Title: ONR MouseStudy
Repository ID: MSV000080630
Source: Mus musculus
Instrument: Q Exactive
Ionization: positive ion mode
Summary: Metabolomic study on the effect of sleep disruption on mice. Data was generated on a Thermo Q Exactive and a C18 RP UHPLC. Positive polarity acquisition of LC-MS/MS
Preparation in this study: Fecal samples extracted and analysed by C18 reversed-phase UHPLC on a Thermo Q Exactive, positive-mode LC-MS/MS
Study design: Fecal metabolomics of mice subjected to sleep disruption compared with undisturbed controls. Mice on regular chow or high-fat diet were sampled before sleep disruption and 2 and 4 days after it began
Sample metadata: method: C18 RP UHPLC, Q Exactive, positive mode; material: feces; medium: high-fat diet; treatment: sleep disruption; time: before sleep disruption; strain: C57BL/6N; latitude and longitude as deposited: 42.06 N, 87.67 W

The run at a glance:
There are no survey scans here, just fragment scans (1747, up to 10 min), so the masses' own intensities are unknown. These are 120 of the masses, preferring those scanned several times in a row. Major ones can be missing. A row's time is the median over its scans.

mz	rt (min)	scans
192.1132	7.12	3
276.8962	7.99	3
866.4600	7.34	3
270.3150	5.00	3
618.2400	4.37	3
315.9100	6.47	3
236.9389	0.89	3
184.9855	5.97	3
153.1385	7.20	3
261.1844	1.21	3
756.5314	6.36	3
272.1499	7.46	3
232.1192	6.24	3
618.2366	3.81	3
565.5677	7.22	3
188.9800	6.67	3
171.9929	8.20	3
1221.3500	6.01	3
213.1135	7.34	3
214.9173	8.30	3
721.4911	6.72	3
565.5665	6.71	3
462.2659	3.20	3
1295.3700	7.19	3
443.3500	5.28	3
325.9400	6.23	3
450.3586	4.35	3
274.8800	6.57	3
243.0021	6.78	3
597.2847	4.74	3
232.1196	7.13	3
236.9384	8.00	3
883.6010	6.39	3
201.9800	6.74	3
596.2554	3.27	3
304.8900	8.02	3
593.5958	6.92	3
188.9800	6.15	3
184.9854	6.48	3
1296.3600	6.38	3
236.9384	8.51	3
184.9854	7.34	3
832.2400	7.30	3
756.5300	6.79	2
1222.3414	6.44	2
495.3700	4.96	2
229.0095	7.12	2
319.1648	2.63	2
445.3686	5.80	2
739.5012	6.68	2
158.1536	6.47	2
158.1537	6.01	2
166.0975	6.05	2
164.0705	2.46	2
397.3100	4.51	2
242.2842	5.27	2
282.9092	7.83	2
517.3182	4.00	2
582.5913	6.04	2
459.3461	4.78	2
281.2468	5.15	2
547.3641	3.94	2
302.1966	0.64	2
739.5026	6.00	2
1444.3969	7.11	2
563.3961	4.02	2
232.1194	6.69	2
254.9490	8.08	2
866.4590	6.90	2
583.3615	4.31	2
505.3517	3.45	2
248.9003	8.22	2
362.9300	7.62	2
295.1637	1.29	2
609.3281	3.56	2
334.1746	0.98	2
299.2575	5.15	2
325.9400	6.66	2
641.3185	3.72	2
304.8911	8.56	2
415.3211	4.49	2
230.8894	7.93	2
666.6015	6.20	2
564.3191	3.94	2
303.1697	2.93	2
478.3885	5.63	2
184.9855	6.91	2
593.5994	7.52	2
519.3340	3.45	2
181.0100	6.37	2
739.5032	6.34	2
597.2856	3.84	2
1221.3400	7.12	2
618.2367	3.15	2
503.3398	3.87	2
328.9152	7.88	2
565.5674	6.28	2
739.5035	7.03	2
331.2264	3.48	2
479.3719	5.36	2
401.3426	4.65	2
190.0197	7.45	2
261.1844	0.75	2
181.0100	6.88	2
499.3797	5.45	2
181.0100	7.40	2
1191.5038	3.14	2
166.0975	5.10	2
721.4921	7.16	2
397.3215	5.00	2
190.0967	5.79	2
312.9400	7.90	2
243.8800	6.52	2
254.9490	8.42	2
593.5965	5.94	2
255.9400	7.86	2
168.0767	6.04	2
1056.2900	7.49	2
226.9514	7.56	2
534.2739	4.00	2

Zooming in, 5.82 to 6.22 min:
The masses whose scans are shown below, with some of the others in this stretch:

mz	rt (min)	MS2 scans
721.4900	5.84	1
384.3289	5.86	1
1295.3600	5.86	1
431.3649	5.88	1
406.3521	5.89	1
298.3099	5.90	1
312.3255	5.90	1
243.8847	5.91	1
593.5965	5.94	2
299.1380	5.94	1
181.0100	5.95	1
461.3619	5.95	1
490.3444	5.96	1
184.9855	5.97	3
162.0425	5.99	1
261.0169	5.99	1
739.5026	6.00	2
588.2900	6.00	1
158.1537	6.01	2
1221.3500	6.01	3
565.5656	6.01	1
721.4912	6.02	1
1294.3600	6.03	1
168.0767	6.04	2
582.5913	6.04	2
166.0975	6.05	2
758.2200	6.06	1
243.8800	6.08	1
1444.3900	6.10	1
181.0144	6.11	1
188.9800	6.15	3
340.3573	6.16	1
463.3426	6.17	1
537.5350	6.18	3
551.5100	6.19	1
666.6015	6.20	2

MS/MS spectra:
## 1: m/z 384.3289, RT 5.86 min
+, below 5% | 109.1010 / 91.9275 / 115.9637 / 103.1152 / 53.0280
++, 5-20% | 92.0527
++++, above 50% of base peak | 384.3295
By mass alone: 109.1010 C8H13+. Tentative formulas, best first: C23H46NOS+, score 0.09.

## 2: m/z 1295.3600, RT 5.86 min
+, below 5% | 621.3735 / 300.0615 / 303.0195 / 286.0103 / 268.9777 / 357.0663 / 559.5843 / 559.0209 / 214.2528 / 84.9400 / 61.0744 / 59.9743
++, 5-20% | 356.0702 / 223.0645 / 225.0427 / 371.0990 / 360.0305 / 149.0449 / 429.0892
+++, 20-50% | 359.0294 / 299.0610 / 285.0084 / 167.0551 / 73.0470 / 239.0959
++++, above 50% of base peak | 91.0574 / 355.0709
Likely siloxane background ion.

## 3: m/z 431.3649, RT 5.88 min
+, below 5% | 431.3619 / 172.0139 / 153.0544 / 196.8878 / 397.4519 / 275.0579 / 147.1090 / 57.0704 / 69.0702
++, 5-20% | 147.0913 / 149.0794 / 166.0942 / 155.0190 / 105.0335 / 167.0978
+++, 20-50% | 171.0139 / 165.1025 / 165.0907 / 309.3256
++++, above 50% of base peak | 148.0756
Likely formula C27H46N2O2 ([M+H]+, ion C27H47N2O2+). Likely class: Benzene and substituted derivatives.
Annotated peaks: m/z 105.0335 C7H5O+; m/z 147.0913 C9H11N2+; m/z 148.0756 C9H10NO+; m/z 165.0907 C10H13O2+; m/z 165.1025 C9H13N2O+; m/z 309.3256 C20H41N2+ loss of C7H6O2; m/z 431.3619 C27H47N2O2+ (precursor)

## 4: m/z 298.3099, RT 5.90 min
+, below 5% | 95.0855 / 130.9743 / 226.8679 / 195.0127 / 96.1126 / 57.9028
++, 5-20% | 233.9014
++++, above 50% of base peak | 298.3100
Tentative composition C19H40NO+.

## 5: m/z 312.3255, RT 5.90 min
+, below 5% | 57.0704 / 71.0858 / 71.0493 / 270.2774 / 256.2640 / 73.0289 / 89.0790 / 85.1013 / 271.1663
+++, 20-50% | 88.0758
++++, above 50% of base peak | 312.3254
[M+H]+ of C20H41NO; a weak lead is N-hexadecylbutanamide, CCCCCCCCCCCCCCCCNC(=O)CCC or something close to it.
Structure candidates for C20H41NO [M+H]+, most likely first: N-hexadecylbutanamide, CCCCCCCCCCCCCCCCNC(=O)CCC, p=0.35; N-hexadecyl-2-methylpropanamide, CCCCCCCCCCCCCCCCNC(=O)C(C)C, p=0.04; something else, p=0.61
Annotated peaks: m/z 57.0704 C4H9+; m/z 71.0493 C4H7O+; m/z 71.0858 C5H11+; m/z 88.0758 C4H10NO+; m/z 256.2640 C16H34NO+ loss of C4H8; m/z 312.3254 C20H42NO+ (precursor)

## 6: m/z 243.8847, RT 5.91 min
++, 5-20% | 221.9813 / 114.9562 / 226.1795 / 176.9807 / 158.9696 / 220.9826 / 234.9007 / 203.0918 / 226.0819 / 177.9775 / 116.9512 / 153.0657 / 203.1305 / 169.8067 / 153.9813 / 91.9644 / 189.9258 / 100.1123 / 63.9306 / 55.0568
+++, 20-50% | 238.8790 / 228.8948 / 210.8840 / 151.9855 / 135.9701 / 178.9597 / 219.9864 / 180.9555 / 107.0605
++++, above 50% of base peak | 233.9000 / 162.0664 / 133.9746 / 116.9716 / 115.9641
Likely inorganic or metal-containing ion.

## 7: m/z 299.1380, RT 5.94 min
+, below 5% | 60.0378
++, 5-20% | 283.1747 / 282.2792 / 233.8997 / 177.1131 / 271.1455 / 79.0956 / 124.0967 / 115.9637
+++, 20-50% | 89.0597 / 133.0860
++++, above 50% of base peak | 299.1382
Likely formula C17H18N2O3 ([M+H]+, ion C17H19N2O3+). This scan alone may not settle the call.
Annotated peaks: m/z 271.1455 C16H19N2O2+ loss of CO; m/z 299.1382 C17H19N2O3+ (precursor)

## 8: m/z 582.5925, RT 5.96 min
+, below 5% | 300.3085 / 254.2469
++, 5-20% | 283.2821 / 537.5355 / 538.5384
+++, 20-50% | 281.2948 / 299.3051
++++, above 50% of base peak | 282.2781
[M+NH4]+ of C36H72N2O2; probably N-[2-(hexadecanoylamino)ethyl]octadecanamide, CCCCCCCCCCCCCCCCCC(=O)NCCNC(=O)CCCCCCCCCCCCCCC or a near isomer.
Annotated peaks: m/z 281.2948 C18H37N2+; m/z 282.2781 C18H36NO+; m/z 299.3051 C18H39N2O+; m/z 537.5355 C34H69N2O2+ loss of C2H7N

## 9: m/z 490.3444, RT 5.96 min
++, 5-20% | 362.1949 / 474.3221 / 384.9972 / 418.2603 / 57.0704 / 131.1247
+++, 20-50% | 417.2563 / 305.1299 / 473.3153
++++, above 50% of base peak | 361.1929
Tentative composition C29H49NO3P+. Likely class: Benzene and substituted derivatives. This scan alone may not settle the call.
Structure candidates for C29H45O3P [M+NH4]+, most likely first: bis(2,4-ditert-butylphenyl) methyl phosphite, COP(Oc1ccc(C(C)(C)C)cc1C(C)(C)C)Oc1ccc(C(C)(C)C)cc1C(C)(C)C, p=0.29; CC(C)(C)c1ccc(OP(C)(=O)Oc2ccc(C(C)(C)C)cc2C(C)(C)C)c(C(C)(C)C)c1, p=0.08; something else, p=0.63
Annotated peaks: m/z 57.0704 C4H9+; m/z 305.1299 C17H22O3P+ loss of C12H27N; m/z 361.1929 C21H30O3P+ loss of C8H19N; m/z 417.2563 C25H38O3P+ loss of C4H11N; m/z 473.3153 C29H46O3P+ loss of NH3

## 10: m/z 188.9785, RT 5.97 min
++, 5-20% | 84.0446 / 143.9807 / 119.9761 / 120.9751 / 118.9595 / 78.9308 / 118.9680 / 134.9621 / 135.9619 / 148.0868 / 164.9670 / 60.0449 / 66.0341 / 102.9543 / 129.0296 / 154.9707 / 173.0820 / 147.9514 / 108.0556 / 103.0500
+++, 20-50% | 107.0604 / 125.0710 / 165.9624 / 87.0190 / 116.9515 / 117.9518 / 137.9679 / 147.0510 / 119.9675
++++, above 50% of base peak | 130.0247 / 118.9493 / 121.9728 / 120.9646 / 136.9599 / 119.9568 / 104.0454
Likely inorganic or metal-containing ion.

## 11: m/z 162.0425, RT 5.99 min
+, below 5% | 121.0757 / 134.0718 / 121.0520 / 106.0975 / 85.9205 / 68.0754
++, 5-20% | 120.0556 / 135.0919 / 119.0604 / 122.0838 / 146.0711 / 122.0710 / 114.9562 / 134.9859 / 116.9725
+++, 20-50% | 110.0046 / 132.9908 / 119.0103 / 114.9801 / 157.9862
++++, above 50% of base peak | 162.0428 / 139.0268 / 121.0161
No confident match or formula.

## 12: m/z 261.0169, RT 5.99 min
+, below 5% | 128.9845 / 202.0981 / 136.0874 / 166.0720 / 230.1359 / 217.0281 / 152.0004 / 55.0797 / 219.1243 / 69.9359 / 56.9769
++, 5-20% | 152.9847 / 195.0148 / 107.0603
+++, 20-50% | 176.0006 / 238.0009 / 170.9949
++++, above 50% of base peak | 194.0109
Tentative formulas, best first: C8H9N2O6S+, score 0.65; C11H6ClN4O2+, score 0.28. Top candidate: [M+H]+ of C8H8N2O6S. If C8H9N2O6S+: assigned product ions: 194.0109 C5H8NO5S+, 176.0006 C5H6NO4S+, 152.9847 C3H5O5S+, 128.9845 CH5O5S+, 107.0603 C6H7N2+.

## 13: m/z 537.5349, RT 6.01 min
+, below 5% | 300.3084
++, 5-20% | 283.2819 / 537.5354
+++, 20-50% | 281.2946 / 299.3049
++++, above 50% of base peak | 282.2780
[M+H]+ of C34H68N2O2; a weak lead is N-[2-(hexadecanoylamino)ethyl]hexadecanamide, CCCCCCCCCCCCCCCC(=O)NCCNC(=O)CCCCCCCCCCCCCCC or something close to it.
Annotated peaks: m/z 281.2946 C18H37N2+; m/z 282.2780 C18H36NO+; m/z 299.3049 C18H39N2O+; m/z 537.5354 C34H69N2O2+ (precursor)

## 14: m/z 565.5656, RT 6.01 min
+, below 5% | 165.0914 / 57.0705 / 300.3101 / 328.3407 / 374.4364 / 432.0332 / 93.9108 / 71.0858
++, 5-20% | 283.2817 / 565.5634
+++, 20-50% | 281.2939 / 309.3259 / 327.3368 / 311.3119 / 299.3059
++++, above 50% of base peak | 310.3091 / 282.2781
Comes out with scan 8, and the two masses fit one molecule, C36H72N2O2, as [M+NH4]+ there and [M+H]+ here. [M+H]+ of C36H72N2O2; probably N-[2-(hexadecanoylamino)ethyl]octadecanamide, CCCCCCCCCCCCCCCCCC(=O)NCCNC(=O)CCCCCCCCCCCCCCC or a near isomer. Likely class: Fatty Acyls.
Annotated peaks: m/z 281.2939 C18H37N2+; m/z 282.2781 C18H36NO+; m/z 299.3059 C18H39N2O+; m/z 309.3259 C20H41N2+; m/z 310.3091 C20H40NO+; m/z 327.3368 C20H43N2O+; m/z 565.5634 C36H73N2O2+ (precursor)

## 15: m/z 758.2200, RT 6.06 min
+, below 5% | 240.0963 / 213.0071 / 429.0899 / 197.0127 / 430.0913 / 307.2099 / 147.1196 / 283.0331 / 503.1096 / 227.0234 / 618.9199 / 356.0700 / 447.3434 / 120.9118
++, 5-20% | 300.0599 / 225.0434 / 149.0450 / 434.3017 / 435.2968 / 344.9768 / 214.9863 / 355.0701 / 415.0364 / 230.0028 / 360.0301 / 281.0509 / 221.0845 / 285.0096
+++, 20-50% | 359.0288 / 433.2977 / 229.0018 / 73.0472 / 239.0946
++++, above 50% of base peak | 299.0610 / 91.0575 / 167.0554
Likely siloxane background ion.

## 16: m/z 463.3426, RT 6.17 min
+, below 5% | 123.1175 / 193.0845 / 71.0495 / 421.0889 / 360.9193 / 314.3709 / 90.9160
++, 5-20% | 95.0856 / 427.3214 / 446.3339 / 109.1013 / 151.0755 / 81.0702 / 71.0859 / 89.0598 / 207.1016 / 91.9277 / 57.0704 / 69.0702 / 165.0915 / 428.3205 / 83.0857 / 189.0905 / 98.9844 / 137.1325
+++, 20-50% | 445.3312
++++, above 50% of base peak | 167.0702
Ion formula C28H47O5+; adduct and structure open.
Annotated peaks: m/z 57.0704 C4H9+; m/z 69.0702 C5H9+; m/z 71.0495 C4H7O+; m/z 71.0859 C5H11+; m/z 81.0702 C6H9+; m/z 83.0857 C6H11+; m/z 95.0856 C7H11+; m/z 109.1013 C8H13+; m/z 123.1175 C9H15+; m/z 137.1325 C10H17+; m/z 151.0755 C9H11O2+; m/z 165.0915 C10H13O2+; m/z 167.0702 C9H11O3+; m/z 189.0905 C12H13O2+; m/z 207.1016 C12H15O3+; m/z 427.3214 C28H43O3+ loss of 2 H2O; m/z 445.3312 C28H45O4+ loss of H2O

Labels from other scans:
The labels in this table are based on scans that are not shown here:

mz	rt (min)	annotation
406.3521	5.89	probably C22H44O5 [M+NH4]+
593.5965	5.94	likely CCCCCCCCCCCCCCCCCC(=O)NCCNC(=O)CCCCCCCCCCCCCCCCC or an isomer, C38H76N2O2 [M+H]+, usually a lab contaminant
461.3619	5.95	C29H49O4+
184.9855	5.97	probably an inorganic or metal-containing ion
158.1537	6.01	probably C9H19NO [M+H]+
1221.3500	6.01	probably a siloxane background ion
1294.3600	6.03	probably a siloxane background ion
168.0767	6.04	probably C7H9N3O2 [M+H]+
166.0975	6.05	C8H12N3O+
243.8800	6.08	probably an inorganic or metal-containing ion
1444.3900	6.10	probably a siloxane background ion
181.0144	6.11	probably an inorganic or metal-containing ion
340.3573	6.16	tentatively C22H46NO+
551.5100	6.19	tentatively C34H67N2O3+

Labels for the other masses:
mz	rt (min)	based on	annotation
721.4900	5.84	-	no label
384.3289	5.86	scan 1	no label
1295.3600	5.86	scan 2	probably a siloxane background ion
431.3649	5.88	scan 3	probably C27H46N2O2 [M+H]+
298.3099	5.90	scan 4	tentatively C19H40NO+
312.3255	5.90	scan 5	tentatively N-hexadecylbutanamide or an isomer, C20H41NO [M+H]+, usually a lab contaminant
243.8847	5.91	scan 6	probably an inorganic or metal-containing ion
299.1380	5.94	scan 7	probably C17H18N2O3 [M+H]+
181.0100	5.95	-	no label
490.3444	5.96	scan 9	tentatively C29H49NO3P+
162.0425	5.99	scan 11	no label
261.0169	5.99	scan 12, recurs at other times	no label (perhaps background, or a peak's tail)
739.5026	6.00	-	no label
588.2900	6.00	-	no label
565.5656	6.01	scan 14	likely N-[2-(hexadecanoylamino)ethyl]octadecanamide or an isomer, C36H72N2O2 [M+H]+, usually a lab contaminant
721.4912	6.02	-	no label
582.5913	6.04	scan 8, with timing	probably [M+NH4]+ of the molecule that gives 565.5656 (likely N-[2-(hexadecanoylamino)ethyl]octadecanamide or an isomer), usually a lab contaminant
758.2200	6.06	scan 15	probably a siloxane background ion
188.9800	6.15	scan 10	probably an inorganic or metal-containing ion
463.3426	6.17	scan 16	C28H47O5+
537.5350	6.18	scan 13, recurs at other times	tentatively N-[2-(hexadecanoylamino)ethyl]hexadecanamide or an isomer, C34H68N2O2 [M+H]+, usually a lab contaminant (perhaps background, or a peak's tail)
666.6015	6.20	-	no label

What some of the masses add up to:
- At 6.01 min, 2 masses probably come from one molecule, likely N-[2-(hexadecanoylamino)ethyl]octadecanamide or an isomer (C36H72N2O2), usually a lab contaminant: 565.5656 [M+H]+ and 582.5913 [M+NH4]+.